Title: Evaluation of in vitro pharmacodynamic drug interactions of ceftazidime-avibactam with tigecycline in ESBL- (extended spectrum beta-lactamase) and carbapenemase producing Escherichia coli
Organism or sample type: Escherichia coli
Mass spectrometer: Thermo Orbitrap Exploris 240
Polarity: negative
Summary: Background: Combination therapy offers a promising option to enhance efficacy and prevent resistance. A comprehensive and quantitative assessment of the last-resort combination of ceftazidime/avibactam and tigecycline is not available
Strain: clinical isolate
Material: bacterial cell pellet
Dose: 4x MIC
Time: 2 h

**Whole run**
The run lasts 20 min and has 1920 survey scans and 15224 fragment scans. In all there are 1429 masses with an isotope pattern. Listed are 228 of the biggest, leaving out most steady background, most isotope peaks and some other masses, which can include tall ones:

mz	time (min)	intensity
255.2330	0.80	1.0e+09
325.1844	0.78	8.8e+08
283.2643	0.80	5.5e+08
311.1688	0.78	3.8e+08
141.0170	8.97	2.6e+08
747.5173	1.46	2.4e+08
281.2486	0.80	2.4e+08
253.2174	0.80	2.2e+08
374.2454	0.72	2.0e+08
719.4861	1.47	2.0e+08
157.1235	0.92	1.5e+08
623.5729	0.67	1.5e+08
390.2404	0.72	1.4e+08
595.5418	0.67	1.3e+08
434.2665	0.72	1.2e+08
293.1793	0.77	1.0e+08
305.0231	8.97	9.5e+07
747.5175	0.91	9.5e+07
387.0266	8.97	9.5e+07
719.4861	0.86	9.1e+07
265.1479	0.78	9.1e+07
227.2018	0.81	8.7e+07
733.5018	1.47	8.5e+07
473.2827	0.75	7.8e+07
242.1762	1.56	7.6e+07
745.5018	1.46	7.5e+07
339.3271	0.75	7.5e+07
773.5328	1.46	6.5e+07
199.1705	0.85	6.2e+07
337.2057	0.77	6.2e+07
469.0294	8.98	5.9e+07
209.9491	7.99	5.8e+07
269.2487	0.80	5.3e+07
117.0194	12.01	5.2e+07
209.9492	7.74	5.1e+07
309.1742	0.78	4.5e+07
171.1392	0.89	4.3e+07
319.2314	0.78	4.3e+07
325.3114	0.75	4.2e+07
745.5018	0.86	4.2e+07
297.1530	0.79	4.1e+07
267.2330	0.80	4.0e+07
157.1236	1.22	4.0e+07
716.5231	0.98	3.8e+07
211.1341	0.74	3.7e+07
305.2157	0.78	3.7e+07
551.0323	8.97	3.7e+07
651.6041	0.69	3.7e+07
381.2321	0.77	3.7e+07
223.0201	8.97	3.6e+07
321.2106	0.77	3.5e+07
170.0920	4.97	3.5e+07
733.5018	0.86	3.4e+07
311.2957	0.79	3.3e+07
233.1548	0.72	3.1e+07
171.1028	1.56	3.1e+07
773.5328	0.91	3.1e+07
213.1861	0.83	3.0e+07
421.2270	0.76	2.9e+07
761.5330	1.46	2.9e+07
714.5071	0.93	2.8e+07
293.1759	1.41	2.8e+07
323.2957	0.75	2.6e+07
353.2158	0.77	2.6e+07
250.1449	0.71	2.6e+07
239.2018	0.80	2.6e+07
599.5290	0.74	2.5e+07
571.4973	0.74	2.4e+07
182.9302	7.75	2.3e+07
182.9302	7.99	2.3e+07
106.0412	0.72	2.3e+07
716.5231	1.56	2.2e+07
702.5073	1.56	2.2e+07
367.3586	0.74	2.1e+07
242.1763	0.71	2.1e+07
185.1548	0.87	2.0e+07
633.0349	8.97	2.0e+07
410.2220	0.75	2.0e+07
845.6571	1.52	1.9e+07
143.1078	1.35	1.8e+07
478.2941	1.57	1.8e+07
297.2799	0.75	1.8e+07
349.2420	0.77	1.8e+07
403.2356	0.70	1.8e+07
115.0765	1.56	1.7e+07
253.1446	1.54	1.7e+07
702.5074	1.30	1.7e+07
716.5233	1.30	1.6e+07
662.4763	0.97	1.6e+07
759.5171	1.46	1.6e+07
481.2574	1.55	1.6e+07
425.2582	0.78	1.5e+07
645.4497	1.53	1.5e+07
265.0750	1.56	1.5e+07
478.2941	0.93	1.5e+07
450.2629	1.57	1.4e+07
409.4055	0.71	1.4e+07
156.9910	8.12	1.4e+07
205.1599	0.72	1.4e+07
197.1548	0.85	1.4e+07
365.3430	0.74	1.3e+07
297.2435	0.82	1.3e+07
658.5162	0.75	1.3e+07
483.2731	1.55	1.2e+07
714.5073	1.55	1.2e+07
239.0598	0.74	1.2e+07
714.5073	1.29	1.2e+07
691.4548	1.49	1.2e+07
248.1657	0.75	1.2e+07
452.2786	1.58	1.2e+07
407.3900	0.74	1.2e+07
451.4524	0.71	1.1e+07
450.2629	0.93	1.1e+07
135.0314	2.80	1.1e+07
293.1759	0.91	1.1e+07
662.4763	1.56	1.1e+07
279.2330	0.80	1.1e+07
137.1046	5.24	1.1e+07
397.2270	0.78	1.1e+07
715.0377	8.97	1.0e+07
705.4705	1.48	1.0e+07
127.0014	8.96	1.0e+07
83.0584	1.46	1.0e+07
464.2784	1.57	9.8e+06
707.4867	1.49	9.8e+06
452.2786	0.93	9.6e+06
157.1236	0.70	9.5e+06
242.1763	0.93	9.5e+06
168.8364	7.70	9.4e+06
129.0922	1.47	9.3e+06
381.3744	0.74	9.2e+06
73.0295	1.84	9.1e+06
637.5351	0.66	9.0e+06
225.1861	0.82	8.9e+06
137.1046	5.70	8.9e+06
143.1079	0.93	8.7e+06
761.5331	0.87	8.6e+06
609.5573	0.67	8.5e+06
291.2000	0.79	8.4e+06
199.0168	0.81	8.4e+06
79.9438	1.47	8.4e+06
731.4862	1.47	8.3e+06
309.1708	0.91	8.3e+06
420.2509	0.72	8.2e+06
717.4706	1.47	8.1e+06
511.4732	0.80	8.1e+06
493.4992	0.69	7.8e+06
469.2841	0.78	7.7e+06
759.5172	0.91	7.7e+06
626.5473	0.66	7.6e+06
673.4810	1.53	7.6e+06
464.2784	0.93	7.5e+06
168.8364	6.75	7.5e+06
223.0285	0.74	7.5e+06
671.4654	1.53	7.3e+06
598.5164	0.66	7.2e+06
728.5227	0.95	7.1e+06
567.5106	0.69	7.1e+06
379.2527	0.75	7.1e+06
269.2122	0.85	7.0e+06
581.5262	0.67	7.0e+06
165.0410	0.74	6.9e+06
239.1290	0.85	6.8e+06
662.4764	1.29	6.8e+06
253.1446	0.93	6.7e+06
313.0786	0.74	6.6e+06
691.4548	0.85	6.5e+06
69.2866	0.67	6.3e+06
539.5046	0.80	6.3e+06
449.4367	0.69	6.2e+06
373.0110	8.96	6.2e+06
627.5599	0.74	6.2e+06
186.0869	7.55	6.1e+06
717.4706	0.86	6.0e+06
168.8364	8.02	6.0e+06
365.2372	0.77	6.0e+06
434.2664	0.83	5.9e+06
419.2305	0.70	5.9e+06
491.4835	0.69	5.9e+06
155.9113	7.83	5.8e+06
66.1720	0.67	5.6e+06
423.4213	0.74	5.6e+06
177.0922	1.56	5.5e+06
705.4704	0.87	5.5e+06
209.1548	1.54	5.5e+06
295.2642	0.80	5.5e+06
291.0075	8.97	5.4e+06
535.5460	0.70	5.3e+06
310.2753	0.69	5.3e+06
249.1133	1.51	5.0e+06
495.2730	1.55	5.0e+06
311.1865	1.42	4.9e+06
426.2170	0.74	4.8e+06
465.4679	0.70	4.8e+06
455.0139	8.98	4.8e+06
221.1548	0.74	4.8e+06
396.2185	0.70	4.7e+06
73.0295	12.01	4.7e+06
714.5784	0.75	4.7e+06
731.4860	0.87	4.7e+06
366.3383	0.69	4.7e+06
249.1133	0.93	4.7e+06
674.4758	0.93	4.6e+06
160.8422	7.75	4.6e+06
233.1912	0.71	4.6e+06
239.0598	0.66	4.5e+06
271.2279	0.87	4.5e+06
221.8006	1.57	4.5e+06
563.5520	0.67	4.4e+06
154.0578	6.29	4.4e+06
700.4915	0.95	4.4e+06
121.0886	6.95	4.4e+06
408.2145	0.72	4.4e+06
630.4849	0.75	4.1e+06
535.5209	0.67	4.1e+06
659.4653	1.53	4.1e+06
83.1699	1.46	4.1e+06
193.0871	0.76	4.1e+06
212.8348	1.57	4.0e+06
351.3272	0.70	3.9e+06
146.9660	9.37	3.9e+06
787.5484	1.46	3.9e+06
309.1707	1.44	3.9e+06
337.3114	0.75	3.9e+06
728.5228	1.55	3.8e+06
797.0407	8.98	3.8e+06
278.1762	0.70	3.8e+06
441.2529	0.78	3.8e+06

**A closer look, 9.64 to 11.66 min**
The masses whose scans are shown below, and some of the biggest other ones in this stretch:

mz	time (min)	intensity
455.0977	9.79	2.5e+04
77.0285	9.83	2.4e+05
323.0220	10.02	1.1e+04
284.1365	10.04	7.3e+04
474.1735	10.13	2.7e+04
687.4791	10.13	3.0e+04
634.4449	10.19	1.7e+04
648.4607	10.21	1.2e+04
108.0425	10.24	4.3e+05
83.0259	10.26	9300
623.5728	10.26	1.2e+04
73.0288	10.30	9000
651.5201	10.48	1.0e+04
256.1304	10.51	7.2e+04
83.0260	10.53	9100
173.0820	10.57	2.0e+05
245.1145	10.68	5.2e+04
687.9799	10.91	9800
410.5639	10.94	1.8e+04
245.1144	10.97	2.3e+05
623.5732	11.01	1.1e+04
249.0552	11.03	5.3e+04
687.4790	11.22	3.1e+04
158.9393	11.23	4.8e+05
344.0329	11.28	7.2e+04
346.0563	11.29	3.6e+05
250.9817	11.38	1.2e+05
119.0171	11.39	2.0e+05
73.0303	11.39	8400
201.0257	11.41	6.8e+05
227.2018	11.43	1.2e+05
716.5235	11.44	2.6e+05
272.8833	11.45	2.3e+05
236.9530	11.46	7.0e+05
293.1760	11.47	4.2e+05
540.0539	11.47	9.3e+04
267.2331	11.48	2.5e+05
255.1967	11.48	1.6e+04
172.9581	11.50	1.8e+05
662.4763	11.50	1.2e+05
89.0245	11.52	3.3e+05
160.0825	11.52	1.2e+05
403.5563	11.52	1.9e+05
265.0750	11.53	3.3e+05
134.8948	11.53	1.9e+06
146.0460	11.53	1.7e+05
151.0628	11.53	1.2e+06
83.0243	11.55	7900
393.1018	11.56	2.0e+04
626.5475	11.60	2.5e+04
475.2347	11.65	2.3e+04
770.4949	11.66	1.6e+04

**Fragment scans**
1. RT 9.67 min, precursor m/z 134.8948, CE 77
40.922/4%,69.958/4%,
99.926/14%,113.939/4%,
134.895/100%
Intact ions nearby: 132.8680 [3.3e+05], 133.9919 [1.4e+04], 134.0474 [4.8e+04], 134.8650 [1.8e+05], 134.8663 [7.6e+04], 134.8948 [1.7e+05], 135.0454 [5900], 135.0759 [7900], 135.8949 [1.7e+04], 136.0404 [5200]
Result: Likely inorganic or metal-containing ion. Estimated probability 0.65. The spectrum may be mixed.

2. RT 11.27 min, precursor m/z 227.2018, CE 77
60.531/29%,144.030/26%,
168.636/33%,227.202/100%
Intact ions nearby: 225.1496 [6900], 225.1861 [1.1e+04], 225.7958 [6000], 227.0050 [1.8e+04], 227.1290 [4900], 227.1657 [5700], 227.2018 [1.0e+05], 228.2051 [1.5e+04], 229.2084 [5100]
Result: Composition C14H27O2-; not identified further. A better scan would help confirm this.

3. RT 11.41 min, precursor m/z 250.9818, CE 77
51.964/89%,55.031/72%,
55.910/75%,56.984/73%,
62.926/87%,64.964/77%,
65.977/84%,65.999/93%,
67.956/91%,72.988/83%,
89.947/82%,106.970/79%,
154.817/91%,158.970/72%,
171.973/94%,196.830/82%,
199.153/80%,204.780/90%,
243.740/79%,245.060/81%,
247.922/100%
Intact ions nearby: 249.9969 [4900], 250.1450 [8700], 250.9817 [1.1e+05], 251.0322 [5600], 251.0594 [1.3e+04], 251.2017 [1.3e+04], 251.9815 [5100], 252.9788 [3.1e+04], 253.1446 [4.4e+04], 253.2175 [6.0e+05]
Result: Likely inorganic or metal-containing ion. Estimated probability 0.65.

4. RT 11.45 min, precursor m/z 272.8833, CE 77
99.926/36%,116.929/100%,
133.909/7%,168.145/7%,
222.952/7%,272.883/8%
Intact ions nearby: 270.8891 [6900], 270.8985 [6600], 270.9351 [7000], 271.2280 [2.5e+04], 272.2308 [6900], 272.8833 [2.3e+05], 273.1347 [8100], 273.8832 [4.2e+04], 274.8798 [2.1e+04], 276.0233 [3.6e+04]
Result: Likely inorganic or metal-containing ion. Estimated probability 0.65.

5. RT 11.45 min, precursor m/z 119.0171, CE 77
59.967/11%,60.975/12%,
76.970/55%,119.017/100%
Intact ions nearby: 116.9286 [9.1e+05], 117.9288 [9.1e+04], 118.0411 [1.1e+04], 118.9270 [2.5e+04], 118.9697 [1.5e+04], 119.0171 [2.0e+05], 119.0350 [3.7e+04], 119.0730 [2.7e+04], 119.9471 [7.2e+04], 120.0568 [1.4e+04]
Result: Ion formula probably C4H7O2S-. Estimated probability 0.51. Likely class: Sulfonyls.
Assigned peaks: 119.017 C4H7O2S- precursor | 76.970 CHO2S- (loss of C3H6) | 60.975 CHOS- (loss of C3H6O)

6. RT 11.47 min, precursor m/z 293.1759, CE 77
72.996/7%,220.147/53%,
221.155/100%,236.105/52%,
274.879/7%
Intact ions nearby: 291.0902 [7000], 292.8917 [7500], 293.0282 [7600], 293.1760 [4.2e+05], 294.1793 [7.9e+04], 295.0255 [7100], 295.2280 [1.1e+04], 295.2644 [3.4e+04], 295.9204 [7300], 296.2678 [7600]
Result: Candidate ion formulas, none certain: C17H25O4-, score 0.89.

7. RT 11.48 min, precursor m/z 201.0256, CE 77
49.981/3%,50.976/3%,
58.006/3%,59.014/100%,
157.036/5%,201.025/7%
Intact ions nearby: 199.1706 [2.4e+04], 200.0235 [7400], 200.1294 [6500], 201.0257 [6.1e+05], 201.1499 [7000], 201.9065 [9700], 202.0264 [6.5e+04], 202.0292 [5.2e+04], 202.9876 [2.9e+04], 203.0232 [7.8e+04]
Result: Candidate ion formulas, none certain: C5H13O4S2-, score 0.26.

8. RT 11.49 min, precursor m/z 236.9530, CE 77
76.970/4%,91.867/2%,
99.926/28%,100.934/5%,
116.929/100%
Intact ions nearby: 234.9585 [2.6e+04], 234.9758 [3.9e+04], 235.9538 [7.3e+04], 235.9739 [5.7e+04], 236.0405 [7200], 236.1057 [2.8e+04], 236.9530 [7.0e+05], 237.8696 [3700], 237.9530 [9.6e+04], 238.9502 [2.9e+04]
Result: Likely inorganic or metal-containing ion. A better scan would help confirm this. Estimated probability 0.78.

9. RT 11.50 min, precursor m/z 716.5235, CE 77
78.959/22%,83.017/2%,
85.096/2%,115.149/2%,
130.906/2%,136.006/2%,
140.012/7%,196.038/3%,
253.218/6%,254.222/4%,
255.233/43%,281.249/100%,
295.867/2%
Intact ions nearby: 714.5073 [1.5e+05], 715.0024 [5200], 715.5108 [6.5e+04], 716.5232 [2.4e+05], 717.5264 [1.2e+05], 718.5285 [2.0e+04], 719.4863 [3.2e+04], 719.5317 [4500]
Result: Lipid: PE 16:0_18:1 (C39H76NO8P, [M-H]-).
Assigned peaks: 281.249 C18H33O2- | 255.233 C16H31O2- | 253.218 C16H29O2- | 140.012 C2H7NO4P- | 78.959 O3P-

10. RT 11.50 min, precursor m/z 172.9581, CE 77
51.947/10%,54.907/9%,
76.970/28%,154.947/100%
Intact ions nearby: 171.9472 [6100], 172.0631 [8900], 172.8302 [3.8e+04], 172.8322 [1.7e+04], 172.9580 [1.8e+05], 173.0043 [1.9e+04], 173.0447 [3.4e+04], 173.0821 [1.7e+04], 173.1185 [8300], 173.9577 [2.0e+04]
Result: Ion formula probably C2H5O5S2-. A better scan would help confirm this. Estimated probability 0.84.
Assigned peaks: 154.947 C2H3O4S2- (loss of H2O) | 76.970 CHO2S- (loss of CH4O3S)

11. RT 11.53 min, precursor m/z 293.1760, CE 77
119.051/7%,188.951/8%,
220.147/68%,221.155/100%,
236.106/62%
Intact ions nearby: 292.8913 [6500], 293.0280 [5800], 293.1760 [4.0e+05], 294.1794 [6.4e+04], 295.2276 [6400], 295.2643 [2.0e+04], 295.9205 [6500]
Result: Level 4: C17H25O4-.
Assigned peaks: 236.106 C13H16O4-• | 221.155 C14H21O2- (loss of C3H4O2) | 220.147 C14H20O2-• | 119.051 C8H7O- (loss of C9H18O3)

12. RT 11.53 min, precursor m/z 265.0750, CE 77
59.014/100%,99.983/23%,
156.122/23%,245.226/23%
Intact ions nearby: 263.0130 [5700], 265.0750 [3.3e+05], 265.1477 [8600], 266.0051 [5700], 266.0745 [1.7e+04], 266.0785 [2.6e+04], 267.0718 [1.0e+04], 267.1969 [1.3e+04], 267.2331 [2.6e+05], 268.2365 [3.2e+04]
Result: Ion formula probably C10H17O6S-. A better scan would help confirm this. Estimated probability 0.86.
Assigned peaks: 59.014 C2H3O2-

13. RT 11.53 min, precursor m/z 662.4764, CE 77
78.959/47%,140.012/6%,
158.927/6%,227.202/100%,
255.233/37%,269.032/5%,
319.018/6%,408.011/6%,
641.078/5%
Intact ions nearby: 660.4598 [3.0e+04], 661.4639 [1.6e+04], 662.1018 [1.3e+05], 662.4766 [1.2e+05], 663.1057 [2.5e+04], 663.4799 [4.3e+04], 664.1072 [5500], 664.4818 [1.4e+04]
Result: Lipid PE 30:0 (C35H70NO8P, [M-H]-); chains and positions are not fixed. Estimated probability 0.92.
Assigned peaks: 255.233 C16H31O2- | 227.202 C14H27O2- | 140.012 C2H7NO4P- | 78.959 O3P-

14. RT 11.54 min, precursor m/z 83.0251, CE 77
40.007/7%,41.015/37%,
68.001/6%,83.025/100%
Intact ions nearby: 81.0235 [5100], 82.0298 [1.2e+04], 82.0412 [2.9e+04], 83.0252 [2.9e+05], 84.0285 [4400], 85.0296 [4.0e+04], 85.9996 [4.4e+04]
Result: Likely formula C3H4N2O ([M-H]-, ion C3H3N2O-). Estimated probability 0.99.
Structure candidates for C3H4N2O [M-H]-, most likely first: N-cyanoacetamide, CC(=O)NC#N 0.43 | other 0.57
Assigned peaks: 83.025 C3H3N2O- precursor | 68.001 C2N2O-•

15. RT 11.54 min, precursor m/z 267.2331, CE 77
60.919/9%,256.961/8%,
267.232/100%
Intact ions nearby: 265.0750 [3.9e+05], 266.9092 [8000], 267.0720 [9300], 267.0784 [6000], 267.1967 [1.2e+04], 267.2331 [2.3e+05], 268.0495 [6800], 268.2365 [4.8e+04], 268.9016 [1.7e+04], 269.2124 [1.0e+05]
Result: Ion formula probably C17H31O2-. A better scan would help confirm this.

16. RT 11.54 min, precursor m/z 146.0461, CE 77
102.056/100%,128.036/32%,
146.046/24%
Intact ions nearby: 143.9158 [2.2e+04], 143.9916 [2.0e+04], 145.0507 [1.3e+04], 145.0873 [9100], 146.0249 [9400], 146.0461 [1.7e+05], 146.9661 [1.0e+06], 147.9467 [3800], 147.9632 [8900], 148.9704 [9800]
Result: Likely glutamic acid, NC(CCC(=O)O)C(=O)O (C5H9NO4, [M-H]-). Estimated probability 0.84. Likely class: Carboxylic acids and derivatives. A better scan would help confirm this.
Structure candidates for C5H9NO4 [M-H]-, most likely first: glutamic acid, NC(CCC(=O)O)C(=O)O 0.84 | other 0.16
Assigned peaks: 146.046 C5H8NO4- precursor | 128.036 C5H6NO3- (loss of H2O) | 102.056 C4H8NO2- (loss of CO2)

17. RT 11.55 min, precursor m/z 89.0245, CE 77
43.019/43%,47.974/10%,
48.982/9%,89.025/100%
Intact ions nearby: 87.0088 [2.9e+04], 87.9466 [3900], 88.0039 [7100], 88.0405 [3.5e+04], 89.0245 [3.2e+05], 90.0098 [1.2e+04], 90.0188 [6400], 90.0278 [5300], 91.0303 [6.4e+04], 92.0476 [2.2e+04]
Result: Composition C3H5O3-; not identified further. Estimated probability 1.00.
Assigned peaks: 89.025 C3H5O3- precursor | 43.019 C2H3O- (loss of CH2O2)

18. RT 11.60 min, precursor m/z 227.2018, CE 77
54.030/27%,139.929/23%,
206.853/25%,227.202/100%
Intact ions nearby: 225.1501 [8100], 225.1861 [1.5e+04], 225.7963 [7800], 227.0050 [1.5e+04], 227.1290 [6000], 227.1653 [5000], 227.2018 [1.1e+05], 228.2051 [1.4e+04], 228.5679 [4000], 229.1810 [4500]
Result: Composition C14H27O2-; not identified further. Possibly formed in the source.

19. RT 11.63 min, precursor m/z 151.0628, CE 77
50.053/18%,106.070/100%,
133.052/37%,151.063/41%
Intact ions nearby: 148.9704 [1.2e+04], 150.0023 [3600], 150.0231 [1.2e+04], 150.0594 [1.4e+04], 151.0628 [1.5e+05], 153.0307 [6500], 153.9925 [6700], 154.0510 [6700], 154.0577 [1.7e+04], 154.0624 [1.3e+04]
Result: Ion formula probably C6H7N4O-. A better scan would help confirm this. Much of the strong signal is not assigned to this ion.

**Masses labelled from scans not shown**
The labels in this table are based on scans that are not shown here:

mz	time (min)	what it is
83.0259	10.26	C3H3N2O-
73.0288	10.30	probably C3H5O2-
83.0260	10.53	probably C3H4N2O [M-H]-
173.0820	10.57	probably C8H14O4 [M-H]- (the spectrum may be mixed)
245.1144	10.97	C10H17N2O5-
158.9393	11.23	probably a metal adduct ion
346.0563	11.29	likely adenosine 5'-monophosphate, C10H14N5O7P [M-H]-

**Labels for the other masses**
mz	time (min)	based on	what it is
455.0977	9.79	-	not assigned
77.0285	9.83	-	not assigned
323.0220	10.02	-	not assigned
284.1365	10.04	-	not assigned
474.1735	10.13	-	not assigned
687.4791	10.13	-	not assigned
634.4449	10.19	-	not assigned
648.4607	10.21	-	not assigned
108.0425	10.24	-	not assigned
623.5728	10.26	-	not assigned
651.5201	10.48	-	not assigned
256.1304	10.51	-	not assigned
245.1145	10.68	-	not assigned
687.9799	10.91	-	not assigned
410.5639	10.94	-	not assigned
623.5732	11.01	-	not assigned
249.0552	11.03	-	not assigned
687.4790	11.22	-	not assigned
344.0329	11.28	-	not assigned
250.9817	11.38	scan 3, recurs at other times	probably an inorganic or metal-containing ion (perhaps background, or a peak's tail)
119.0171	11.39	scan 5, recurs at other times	tentatively C4H7O2S- (perhaps background, or a peak's tail)
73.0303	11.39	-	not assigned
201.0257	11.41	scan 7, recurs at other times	not assigned (perhaps background, or a peak's tail)
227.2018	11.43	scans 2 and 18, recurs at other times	probably C14H27O2- (perhaps background, or a peak's tail)
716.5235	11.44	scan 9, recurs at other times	PE 16:0_18:1, C39H76NO8P [M-H]- (perhaps background, or a peak's tail)
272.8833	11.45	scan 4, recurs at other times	probably an inorganic or metal-containing ion (perhaps background, or a peak's tail)
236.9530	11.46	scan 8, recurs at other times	probably an inorganic or metal-containing ion (perhaps background, or a peak's tail)
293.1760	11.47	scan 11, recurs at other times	C17H25O4- (perhaps background, or a peak's tail)
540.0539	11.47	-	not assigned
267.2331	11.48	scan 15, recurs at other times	tentatively C17H31O2- (perhaps background, or a peak's tail)
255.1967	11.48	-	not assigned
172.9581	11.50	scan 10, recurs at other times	tentatively C2H5O5S2- (perhaps background, or a peak's tail)
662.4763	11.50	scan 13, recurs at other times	PE 30:0, C35H70NO8P [M-H]- (perhaps background, or a peak's tail)
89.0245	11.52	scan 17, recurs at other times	C3H5O3- (perhaps background, or a peak's tail)
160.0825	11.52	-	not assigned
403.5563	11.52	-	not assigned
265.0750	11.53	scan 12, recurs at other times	tentatively C10H17O6S- (perhaps background, or a peak's tail)
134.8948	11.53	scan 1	probably an inorganic or metal-containing ion
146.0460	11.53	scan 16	likely glutamic acid, C5H9NO4 [M-H]-
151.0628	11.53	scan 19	tentatively C6H7N4O- (the spectrum may be mixed)
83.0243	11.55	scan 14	probably C3H4N2O [M-H]-
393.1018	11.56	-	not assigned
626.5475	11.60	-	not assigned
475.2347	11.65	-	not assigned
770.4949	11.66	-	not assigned